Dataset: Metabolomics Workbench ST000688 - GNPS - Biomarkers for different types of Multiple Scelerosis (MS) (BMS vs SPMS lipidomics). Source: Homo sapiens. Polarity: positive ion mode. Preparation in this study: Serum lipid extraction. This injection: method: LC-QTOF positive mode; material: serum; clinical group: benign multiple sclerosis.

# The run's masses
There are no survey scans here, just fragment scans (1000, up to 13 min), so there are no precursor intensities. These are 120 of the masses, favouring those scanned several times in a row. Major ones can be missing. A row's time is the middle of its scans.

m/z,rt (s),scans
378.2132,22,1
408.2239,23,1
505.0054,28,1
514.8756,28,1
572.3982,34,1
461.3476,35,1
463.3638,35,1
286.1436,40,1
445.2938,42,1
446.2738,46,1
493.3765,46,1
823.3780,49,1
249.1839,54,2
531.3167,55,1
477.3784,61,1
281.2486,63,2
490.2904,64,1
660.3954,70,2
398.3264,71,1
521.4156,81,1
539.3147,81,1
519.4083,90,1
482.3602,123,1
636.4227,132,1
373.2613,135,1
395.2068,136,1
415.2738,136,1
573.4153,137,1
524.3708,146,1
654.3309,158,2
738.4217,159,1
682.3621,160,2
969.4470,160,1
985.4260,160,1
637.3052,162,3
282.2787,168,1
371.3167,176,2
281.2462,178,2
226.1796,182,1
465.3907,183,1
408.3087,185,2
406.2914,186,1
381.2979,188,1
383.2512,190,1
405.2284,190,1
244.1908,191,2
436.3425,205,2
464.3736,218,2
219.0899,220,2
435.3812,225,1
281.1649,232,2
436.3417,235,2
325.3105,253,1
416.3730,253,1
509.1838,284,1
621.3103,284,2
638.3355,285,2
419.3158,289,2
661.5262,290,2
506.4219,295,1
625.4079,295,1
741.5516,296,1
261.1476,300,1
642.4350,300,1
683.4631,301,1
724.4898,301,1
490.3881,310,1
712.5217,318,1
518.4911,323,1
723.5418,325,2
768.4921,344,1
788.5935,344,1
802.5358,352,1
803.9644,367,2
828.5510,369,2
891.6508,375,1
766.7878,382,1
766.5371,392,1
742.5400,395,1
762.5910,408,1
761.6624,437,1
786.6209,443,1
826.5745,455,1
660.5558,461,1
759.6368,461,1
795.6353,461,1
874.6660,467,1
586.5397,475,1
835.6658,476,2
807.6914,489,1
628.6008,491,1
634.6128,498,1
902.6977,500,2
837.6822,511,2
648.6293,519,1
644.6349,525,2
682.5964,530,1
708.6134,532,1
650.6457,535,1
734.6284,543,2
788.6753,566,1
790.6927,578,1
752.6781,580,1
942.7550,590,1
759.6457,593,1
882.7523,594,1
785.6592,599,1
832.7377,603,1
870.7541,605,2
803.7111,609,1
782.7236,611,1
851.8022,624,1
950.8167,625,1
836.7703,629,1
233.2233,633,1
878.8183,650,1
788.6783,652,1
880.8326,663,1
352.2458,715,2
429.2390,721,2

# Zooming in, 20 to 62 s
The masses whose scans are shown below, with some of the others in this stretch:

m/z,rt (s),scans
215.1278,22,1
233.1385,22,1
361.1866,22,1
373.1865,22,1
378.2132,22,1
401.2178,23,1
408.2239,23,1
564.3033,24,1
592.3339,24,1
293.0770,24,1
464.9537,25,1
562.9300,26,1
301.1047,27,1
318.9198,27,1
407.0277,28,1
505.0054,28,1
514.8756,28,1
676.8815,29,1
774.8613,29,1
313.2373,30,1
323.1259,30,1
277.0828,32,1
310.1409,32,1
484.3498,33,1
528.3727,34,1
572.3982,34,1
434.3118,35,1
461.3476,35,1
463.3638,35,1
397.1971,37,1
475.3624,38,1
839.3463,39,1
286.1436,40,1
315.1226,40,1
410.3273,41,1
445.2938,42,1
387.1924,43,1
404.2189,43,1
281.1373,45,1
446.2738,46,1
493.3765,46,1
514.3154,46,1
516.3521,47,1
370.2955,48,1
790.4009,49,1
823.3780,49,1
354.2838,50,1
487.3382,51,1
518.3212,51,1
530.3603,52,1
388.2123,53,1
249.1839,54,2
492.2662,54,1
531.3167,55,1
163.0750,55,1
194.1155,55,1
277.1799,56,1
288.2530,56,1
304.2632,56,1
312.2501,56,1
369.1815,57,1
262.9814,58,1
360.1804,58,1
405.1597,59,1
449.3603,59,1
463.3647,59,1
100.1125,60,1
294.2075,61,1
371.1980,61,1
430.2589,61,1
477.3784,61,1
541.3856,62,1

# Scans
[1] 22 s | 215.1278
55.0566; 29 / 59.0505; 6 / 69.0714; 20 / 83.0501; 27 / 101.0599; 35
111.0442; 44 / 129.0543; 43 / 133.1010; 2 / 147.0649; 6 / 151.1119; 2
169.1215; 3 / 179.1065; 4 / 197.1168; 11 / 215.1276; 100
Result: Ion formula C11H19O4+; adduct and structure open. Estimated probability 1.00.
Assigned peaks:
  m/z 215.1276 C11H19O4+ precursor
  m/z 197.1168 C11H17O3+
  m/z 179.1065 C11H15O2+
  m/z 169.1215 C10H17O2+
  m/z 151.1119 C10H15O+
  m/z 147.0649 C6H11O4+
  m/z 129.0543 C6H9O3+
  m/z 111.0442 C6H7O2+
  m/z 101.0599 C5H9O2+
  m/z 83.0501 C5H7O+

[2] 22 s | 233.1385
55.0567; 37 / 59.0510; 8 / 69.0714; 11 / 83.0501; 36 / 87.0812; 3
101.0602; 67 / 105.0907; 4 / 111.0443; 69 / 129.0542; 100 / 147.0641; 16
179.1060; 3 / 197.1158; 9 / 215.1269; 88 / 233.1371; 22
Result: Tentatively neopentyl glycol adipate, CC(C)(CO)COC(=O)CCCCC(=O)O (C11H20O5, [M+H]+). Estimated probability 0.50. Likely class: Hydroxy acids and derivatives.
Assigned peaks:
  m/z 233.1371 C11H21O5+ precursor
  m/z 215.1269 C11H19O4+
  m/z 197.1158 C11H17O3+
  m/z 147.0641 C6H11O4+
  m/z 129.0542 C6H9O3+
  m/z 111.0443 C6H7O2+
  m/z 105.0907 C5H13O2+
  m/z 101.0602 C5H9O2+
  m/z 83.0501 C5H7O+
Structure candidates for C11H20O5 [M+H]+, most likely first:
  neopentyl glycol adipate, CC(C)(CO)COC(=O)CCCCC(=O)O, p=50%
  6-(3-hydroxypentoxy)-6-oxohexanoic acid, CCC(O)CCOC(=O)CCCCC(=O)O, p=4%
  not listed, p=46%

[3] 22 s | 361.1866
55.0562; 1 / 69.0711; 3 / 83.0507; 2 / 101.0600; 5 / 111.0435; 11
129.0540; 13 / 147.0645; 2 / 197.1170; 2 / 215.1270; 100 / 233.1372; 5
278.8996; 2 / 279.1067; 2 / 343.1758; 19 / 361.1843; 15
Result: Ion C17H29O8+, likely [M+H]+ of C17H28O8; structure open. Estimated probability 0.95. Likely class: Carboxylic acids and derivatives.
Assigned peaks:
  m/z 361.1843 C17H29O8+ precursor
  m/z 343.1758 C17H27O7+
  m/z 233.1372 C11H21O5+
  m/z 215.1270 C11H19O4+
  m/z 129.0540 C6H9O3+
  m/z 111.0435 C6H7O2+
  m/z 101.0600 C5H9O2+
Structure candidates for C17H28O8 [M+H]+, most likely first:
  CC(C)(COC(=O)CCCCC(=O)O)COC(=O)CCCCC(=O)O, p=46%
  6-[5-(5-carboxypentanoyloxy)pentoxy]-6-oxohexanoic acid, O=C(O)CCCCC(=O)OCCCCCOC(=O)CCCCC(=O)O, p=10%
  6-[3-(5-carboxypentanoyloxy)pentoxy]-6-oxohexanoic acid, CCC(CCOC(=O)CCCCC(=O)O)OC(=O)CCCCC(=O)O, p=9%
  6-[2-(5-carboxypentanoyloxy)pentoxy]-6-oxohexanoic acid, CCCC(COC(=O)CCCCC(=O)O)OC(=O)CCCCC(=O)O, p=5%
  6-[4-(5-carboxypentanoyloxy)pentoxy]-6-oxohexanoic acid, CC(CCCOC(=O)CCCCC(=O)O)OC(=O)CCCCC(=O)O, p=4%
  not listed, p=26%

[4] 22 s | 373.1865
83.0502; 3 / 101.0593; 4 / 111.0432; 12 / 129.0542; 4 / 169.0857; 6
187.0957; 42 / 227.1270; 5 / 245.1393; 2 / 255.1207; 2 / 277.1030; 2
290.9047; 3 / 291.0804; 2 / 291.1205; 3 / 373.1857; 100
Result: Ion formula C18H29O8+; adduct and structure open. Estimated probability 0.96.
Assigned peaks:
  m/z 373.1857 C18H29O8+ precursor
  m/z 291.1205 C16H19O5+
  m/z 255.1207 C13H19O5+
  m/z 227.1270 C12H19O4+
  m/z 187.0957 C9H15O4+
  m/z 169.0857 C9H13O3+
  m/z 129.0542 C6H9O3+
  m/z 111.0432 C6H7O2+
  m/z 101.0593 C5H9O2+

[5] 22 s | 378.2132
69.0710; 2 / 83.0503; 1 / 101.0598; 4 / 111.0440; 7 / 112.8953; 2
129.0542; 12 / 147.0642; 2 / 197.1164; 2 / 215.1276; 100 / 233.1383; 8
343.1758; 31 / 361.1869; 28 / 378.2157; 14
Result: Comes out with scan 3, and together they fit one molecule, C17H28O8, as [M+H]+ there and [M+NH4]+ here. So this ion is probably C17H32NO8+.
Assigned peaks:
  m/z 378.2157 C17H32NO8+ precursor
  m/z 361.1869 C17H29O8+
  m/z 343.1758 C17H27O7+
  m/z 233.1383 C11H21O5+
  m/z 215.1276 C11H19O4+
  m/z 129.0542 C6H9O3+
  m/z 111.0440 C6H7O2+
Structure candidates for C17H28O8 [M+NH4]+, most likely first:
  CC(C)(COC(=O)CCCCC(=O)O)COC(=O)CCCCC(=O)O, p=48%
  6-[5-(5-carboxypentanoyloxy)pentoxy]-6-oxohexanoic acid, O=C(O)CCCCC(=O)OCCCCCOC(=O)CCCCC(=O)O, p=11%
  6-[3-(5-carboxypentanoyloxy)pentoxy]-6-oxohexanoic acid, CCC(CCOC(=O)CCCCC(=O)O)OC(=O)CCCCC(=O)O, p=6%
  6-[4-(5-carboxypentanoyloxy)pentoxy]-6-oxohexanoic acid, CC(CCCOC(=O)CCCCC(=O)O)OC(=O)CCCCC(=O)O, p=5%
  6-[2-(5-carboxypentanoyloxy)pentoxy]-6-oxohexanoic acid, CCCC(COC(=O)CCCCC(=O)O)OC(=O)CCCCC(=O)O, p=4%
  not listed, p=26%

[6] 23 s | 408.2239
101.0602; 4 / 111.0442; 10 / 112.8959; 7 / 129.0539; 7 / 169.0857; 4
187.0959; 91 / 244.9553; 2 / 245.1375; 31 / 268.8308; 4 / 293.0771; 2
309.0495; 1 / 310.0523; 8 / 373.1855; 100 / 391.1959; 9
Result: Ion C18H34NO9+, likely [M+NH4]+ of C18H30O9; structure open. Estimated probability 0.99. Likely class: Carboxylic acids and derivatives.
Assigned peaks:
  m/z 391.1959 C18H31O9+
  m/z 373.1855 C18H29O8+
  m/z 245.1375 C12H21O5+
  m/z 187.0959 C9H15O4+
  m/z 169.0857 C9H13O3+
  m/z 129.0539 C6H9O3+
  m/z 111.0442 C6H7O2+
  m/z 101.0602 C5H9O2+
Structure candidates for C18H30O9 [M+NH4]+, most likely first:
  CC(COC(=O)CCCCC(=O)O)OCC(C)OC(=O)CCCCC(=O)O, p=20%
  CC(COCC(C)OC(=O)CCCCC(=O)O)OC(=O)CCCCC(=O)O (in silico), p=3%
  not listed, p=77%

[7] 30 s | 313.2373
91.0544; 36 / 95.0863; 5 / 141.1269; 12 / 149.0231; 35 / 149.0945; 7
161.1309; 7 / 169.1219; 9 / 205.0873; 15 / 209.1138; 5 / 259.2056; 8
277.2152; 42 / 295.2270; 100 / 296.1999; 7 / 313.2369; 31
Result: Ion C18H33O4+, likely [M+H]+ of C18H32O4; structure open. Estimated probability 0.82.
Assigned peaks:
  m/z 313.2369 C18H33O4+ precursor
  m/z 295.2270 C18H31O3+
  m/z 277.2152 C18H29O2+
  m/z 259.2056 C18H27O+
  m/z 169.1219 C10H17O2+
  m/z 141.1269 C9H17O+
  m/z 95.0863 C7H11+
  m/z 91.0544 C7H7+

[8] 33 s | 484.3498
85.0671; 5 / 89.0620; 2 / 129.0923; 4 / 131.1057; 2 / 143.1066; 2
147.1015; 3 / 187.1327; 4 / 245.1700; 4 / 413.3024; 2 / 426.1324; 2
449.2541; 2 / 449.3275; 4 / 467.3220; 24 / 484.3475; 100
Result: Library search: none. Formula: undetermined. Precursor loses NH3 to 467.3220.

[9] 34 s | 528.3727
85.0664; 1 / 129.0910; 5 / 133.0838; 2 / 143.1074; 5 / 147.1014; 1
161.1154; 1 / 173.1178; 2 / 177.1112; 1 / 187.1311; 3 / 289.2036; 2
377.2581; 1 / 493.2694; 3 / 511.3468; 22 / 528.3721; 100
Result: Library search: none. Formula: undetermined. Precursor loses NH3 to 511.3468. Low-mass fragments fit 143.1074 C8H15O2+.

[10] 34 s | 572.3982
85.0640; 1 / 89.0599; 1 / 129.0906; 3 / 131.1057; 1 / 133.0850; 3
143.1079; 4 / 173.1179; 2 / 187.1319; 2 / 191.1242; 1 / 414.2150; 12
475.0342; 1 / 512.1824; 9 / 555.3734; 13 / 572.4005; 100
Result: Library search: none. Formula: undetermined. Precursor loses NH3 to 555.3734. Low-mass fragments fit 89.0599 C4H9O2+.

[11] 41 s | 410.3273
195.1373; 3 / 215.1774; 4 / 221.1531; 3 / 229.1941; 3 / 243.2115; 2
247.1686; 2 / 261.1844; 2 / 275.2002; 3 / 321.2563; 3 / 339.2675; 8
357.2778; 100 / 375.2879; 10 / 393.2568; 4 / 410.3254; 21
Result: [M+NH4]+ of C24H40O4: ChenoDeoxyCholic acid, CC(CCC(=O)O)C1CCC2C3C(O)CC4CC(O)CCC4(C)C3CCC12C, or an isomer much like it. Estimated probability 0.96. Likely class: Steroids and steroid derivatives.
Assigned peaks:
  m/z 410.3254 C24H44NO4+ precursor
  m/z 375.2879 C24H39O3+
  m/z 357.2778 C24H37O2+
  m/z 339.2675 C24H35O+

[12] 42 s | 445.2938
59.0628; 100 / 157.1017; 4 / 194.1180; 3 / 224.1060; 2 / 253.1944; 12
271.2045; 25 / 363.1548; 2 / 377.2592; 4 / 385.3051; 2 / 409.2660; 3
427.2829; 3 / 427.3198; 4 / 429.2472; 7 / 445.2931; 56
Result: Tentative composition C27H41O5+. A better scan would help confirm this.

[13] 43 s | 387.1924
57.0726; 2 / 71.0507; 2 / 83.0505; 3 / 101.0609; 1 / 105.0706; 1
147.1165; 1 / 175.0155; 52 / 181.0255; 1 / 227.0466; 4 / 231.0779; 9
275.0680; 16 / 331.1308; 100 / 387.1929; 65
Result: Tentative composition C19H32O6P+. Estimated probability 0.66.
Assigned peaks:
  m/z 387.1929 C19H32O6P+ precursor
  m/z 331.1308 C15H24O6P+
  m/z 275.0680 C11H16O6P+
  m/z 231.0779 C10H16O4P+
  m/z 227.0466 C10H12O4P+
  m/z 175.0155 C6H8O4P+

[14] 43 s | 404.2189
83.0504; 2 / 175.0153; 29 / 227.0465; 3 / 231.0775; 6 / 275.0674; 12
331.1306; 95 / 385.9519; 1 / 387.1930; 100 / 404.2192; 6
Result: Likely metal adduct ion. Estimated probability 0.57.

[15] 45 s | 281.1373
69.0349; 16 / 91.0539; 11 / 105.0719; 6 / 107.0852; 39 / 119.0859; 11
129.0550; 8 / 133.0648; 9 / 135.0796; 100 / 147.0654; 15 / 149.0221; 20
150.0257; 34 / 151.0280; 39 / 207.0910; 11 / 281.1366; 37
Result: Ion C15H21O5+, likely [M+H]+ of C15H20O5; structure open. Estimated probability 0.74.
Assigned peaks:
  m/z 281.1366 C15H21O5+ precursor
  m/z 149.0221 C8H5O3+
  m/z 147.0654 C6H11O4+
  m/z 135.0796 C9H11O+
  m/z 133.0648 C9H9O+
  m/z 129.0550 C6H9O3+
  m/z 119.0859 C9H11+
  m/z 107.0852 C8H11+
  m/z 91.0539 C7H7+

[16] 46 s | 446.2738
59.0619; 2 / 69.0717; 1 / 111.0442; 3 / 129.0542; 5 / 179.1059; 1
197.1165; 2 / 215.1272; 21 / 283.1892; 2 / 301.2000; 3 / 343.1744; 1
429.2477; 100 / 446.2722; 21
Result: Tentatively CC1(C)COC(=O)CCCCC(=O)OCC(C)(C)COC(=O)CCCCC(=O)OC1 (C22H36O8, [M+NH4]+). Estimated probability 0.68.
Assigned peaks:
  m/z 446.2722 C22H40NO8+ precursor
  m/z 429.2477 C22H37O8+
  m/z 215.1272 C11H19O4+
  m/z 129.0542 C6H9O3+
Structure candidates for C22H36O8 [M+NH4]+, most likely first:
  CC1(C)COC(=O)CCCCC(=O)OCC(C)(C)COC(=O)CCCCC(=O)OC1, p=68%
  not listed, p=32%

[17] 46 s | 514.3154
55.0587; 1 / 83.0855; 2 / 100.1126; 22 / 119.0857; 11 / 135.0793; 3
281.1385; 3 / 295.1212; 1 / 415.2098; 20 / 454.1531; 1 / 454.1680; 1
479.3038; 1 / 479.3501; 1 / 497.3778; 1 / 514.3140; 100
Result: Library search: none. Formula candidates: C30H44NO6+ 0.40. Low-mass fragments fit 119.0857 C9H11+, 100.1126 C6H14N+, 83.0855 C6H11+.

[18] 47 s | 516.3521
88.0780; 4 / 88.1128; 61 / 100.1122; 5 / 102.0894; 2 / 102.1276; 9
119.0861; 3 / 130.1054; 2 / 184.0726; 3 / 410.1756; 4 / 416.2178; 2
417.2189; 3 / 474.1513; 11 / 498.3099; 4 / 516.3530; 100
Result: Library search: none. Formula candidates: C27H50NO8+ 0.30. Low-mass fragments fit 102.1276 C6H16N+, 100.1122 C6H14N+, 88.1128 C5H14N+.

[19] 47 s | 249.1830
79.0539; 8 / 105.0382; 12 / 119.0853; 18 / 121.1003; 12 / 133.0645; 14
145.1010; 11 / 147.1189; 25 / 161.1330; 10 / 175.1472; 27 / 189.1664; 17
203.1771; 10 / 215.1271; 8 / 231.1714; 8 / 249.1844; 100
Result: Tentative composition C16H25O2+.

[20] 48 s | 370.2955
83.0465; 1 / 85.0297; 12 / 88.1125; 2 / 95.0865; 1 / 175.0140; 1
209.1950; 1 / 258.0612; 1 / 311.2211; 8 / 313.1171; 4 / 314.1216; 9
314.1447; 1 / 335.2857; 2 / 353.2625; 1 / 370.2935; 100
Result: Level 3: CAR 14:1 | C21H39NO4 | [M+H]+.
Assigned peaks:
  m/z 370.2935 C21H40NO4+ precursor
  m/z 311.2211 C18H31O4+
  m/z 95.0865 C7H11+
  m/z 88.1125 C5H14N+

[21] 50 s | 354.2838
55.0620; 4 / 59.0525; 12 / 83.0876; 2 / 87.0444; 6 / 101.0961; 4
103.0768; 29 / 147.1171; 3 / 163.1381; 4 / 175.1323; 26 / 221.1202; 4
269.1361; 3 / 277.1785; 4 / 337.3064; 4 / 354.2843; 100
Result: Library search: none. Formula: undetermined. Low-mass fragments fit 147.1171 C11H15+, 87.0444 C4H7O2+.

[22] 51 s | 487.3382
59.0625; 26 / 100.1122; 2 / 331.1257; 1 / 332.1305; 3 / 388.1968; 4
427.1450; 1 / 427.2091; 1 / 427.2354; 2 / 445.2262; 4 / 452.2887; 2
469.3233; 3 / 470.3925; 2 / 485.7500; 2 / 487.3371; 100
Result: Tentative composition C28H48NaO5+. Another ion of the same compound would help confirm this.

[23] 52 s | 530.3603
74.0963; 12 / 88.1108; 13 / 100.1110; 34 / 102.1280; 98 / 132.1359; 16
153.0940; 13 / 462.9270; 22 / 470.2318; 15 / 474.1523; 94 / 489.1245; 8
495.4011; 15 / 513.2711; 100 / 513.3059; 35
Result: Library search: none. Formula: undetermined. Low-mass fragments fit 102.1280 C6H16N+, 100.1110 C6H14N+, 88.1108 C5H14N+, 74.0963 C4H12N+.

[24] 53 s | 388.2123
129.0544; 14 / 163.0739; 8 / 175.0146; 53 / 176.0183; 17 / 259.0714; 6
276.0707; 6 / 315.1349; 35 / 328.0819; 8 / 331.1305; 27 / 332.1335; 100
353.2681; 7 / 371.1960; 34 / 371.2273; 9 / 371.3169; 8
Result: Tentative composition C22H30NO5+. This spectrum alone may not be enough to confirm it. Much of the strong signal is not assigned to this ion.

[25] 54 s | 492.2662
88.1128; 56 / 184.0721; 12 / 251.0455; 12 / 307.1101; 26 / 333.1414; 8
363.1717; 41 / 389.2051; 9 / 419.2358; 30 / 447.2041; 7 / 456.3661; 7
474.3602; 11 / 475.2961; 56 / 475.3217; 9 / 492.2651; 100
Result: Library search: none. Formula: undetermined. Low-mass fragments fit 88.1128 C5H14N+.

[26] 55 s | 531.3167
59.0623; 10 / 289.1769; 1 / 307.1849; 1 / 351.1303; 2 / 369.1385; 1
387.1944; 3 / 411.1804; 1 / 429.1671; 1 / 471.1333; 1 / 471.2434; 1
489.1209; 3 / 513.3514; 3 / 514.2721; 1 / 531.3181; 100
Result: Tentative composition C24H49N2NaO7P+. Another ion of the same compound would help confirm this.

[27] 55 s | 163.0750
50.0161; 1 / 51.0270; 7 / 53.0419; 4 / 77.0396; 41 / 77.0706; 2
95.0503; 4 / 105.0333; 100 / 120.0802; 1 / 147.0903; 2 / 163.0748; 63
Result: Tentative composition C10H11O2+. This spectrum alone may not be enough to confirm it. Estimated probability 0.80.
Assigned peaks:
  m/z 163.0748 C10H11O2+ precursor
  m/z 105.0333 C7H5O+
Structure candidates for C10H10O2 [M+H]+, most likely first:
  Allyl benzoate, C=CCOC(=O)c1ccccc1, p=23%
  Benzoylacetone, CC(=O)CC(=O)c1ccccc1, p=5%
  cyclopropyl benzoate, O=C(OC1CC1)c1ccccc1, p=3%
  not listed, p=69%

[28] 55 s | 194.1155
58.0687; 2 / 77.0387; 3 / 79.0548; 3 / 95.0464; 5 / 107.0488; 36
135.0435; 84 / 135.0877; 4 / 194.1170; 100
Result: Ion formula C11H16NO2+; adduct and structure open. Estimated probability 0.91.
Assigned peaks:
  m/z 194.1170 C11H16NO2+ precursor
  m/z 135.0435 C8H7O2+
  m/z 107.0488 C7H7O+

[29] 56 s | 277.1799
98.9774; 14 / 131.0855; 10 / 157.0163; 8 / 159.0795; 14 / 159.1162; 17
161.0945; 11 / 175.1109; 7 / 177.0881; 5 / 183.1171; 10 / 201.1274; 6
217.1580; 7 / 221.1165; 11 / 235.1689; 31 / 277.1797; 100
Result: Ion formula C17H25O3+; adduct and structure open. Estimated probability 0.99.
Assigned peaks:
  m/z 277.1797 C17H25O3+ precursor
  m/z 235.1689 C15H23O2+
  m/z 221.1165 C13H17O3+
  m/z 217.1580 C15H21O+
  m/z 201.1274 C14H17O+
  m/z 183.1171 C14H15+
  m/z 175.1109 C12H15O+
  m/z 159.1162 C12H15+
  m/z 159.0795 C11H11O+
  m/z 131.0855 C10H11+

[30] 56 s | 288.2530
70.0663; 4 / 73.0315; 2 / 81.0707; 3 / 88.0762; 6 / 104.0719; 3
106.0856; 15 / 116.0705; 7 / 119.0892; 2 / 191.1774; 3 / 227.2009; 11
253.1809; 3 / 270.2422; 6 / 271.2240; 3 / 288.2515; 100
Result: [M+H]+ of C16H33NO3; probably Lauryl diethanolamide, CCCCCCCCCCCC(=O)N(CCO)CCO or a near isomer. Estimated probability 0.81. Likely class: Fatty Acyls.
Assigned peaks:
  m/z 288.2515 C16H34NO3+ precursor
  m/z 270.2422 C16H32NO2+
  m/z 227.2009 C14H27O2+
  m/z 116.0705 C5H10NO2+
  m/z 106.0856 C4H12NO2+
  m/z 88.0762 C4H10NO+
  m/z 81.0707 C6H9+

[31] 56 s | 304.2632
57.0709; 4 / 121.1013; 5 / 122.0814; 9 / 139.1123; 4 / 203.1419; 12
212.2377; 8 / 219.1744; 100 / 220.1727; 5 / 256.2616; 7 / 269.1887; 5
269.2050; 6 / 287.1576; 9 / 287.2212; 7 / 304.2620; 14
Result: Ion formula C20H34NO+; adduct and structure open. Estimated probability 0.95.
Assigned peaks:
  m/z 304.2620 C20H34NO+ precursor
  m/z 219.1744 C15H23O+
  m/z 212.2377 C14H30N+
  m/z 203.1419 C14H19O+
  m/z 121.1013 C9H13+
  m/z 57.0709 C4H9+

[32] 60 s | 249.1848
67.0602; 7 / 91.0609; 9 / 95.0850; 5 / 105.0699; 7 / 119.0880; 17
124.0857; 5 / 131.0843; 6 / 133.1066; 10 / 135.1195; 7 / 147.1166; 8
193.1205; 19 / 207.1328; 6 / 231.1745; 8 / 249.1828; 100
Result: Ion C16H25O2+, likely [M+H]+ of C16H24O2; structure open.

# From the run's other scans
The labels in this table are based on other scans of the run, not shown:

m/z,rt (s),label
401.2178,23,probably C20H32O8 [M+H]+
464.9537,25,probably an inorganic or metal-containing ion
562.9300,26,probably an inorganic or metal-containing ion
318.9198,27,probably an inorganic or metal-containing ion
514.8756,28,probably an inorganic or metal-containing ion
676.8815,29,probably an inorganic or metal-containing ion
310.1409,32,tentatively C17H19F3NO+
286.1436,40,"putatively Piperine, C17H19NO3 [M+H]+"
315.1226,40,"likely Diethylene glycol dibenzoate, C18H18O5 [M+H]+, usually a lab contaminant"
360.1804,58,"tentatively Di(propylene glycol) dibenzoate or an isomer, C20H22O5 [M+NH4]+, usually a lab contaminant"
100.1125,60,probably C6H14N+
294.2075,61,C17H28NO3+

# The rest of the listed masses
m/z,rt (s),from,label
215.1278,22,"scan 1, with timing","probably [M+H-H2O]+ of the molecule that gives 233.1385 (tentatively neopentyl glycol adipate), usually a lab contaminant"
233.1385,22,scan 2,"tentatively neopentyl glycol adipate, C11H20O5 [M+H]+, usually a lab contaminant"
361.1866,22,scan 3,probably C17H28O8 [M+H]+
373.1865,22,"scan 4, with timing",probably [M+H-H2O]+ of the molecule that gives 408.2239 (C18H30O9)
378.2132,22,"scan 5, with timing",probably [M+NH4]+ of the molecule that gives 361.1866 (C17H28O8)
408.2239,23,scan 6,probably C18H30O9 [M+NH4]+
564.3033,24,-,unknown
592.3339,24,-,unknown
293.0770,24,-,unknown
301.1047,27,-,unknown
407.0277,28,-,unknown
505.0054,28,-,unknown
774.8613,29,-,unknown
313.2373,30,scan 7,probably C18H32O4 [M+H]+
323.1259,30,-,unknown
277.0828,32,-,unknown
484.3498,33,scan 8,unknown
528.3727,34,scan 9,unknown
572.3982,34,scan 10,unknown
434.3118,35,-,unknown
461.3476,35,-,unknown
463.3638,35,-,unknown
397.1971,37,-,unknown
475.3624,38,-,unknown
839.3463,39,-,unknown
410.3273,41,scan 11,"ChenoDeoxyCholic acid or an isomer, C24H40O4 [M+NH4]+"
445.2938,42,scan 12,tentatively C27H41O5+
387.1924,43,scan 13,tentatively C19H32O6P+
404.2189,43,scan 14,probably a metal adduct ion
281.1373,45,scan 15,probably C15H20O5 [M+H]+
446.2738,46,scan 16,"tentatively CC1(C)COC(=O)CCCCC(=O)OCC(C)(C)COC(=O)CCCCC(=O)OC1, C22H36O8 [M+NH4]+, usually a lab contaminant"
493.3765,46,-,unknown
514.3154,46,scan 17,unknown
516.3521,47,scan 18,unknown
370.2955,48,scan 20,"CAR 14:1, C21H39NO4 [M+H]+"
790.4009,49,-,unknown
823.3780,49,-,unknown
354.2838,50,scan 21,unknown
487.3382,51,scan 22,tentatively C28H48NaO5+
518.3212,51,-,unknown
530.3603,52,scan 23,unknown
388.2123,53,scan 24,tentatively C22H30NO5+ (the spectrum may be mixed)
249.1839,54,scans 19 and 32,probably C16H24O2 [M+H]+
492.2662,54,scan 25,unknown
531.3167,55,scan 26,tentatively C24H49N2NaO7P+
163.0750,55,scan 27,tentatively C10H11O2+
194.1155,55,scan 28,C11H16NO2+
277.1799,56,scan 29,C17H25O3+
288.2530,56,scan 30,"likely Lauryl diethanolamide or an isomer, C16H33NO3 [M+H]+, usually a lab contaminant"
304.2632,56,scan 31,C20H34NO+
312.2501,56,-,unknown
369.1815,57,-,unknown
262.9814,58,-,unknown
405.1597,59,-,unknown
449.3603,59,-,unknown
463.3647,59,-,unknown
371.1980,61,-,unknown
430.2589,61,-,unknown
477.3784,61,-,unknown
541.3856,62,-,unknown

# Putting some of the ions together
- At 22 s, 2 masses probably come from one molecule, tentatively neopentyl glycol adipate (C11H20O5), usually a lab contaminant: 233.1385 [M+H]+ and 215.1278 [M+H-H2O]+.
- At 22 s, 2 masses probably come from one molecule, C17H28O8: 361.1866 [M+H]+ and 378.2132 [M+NH4]+.
- At 23 s, 2 masses probably come from one molecule, C18H30O9: 408.2239 [M+NH4]+ and 373.1865 [M+H-H2O]+.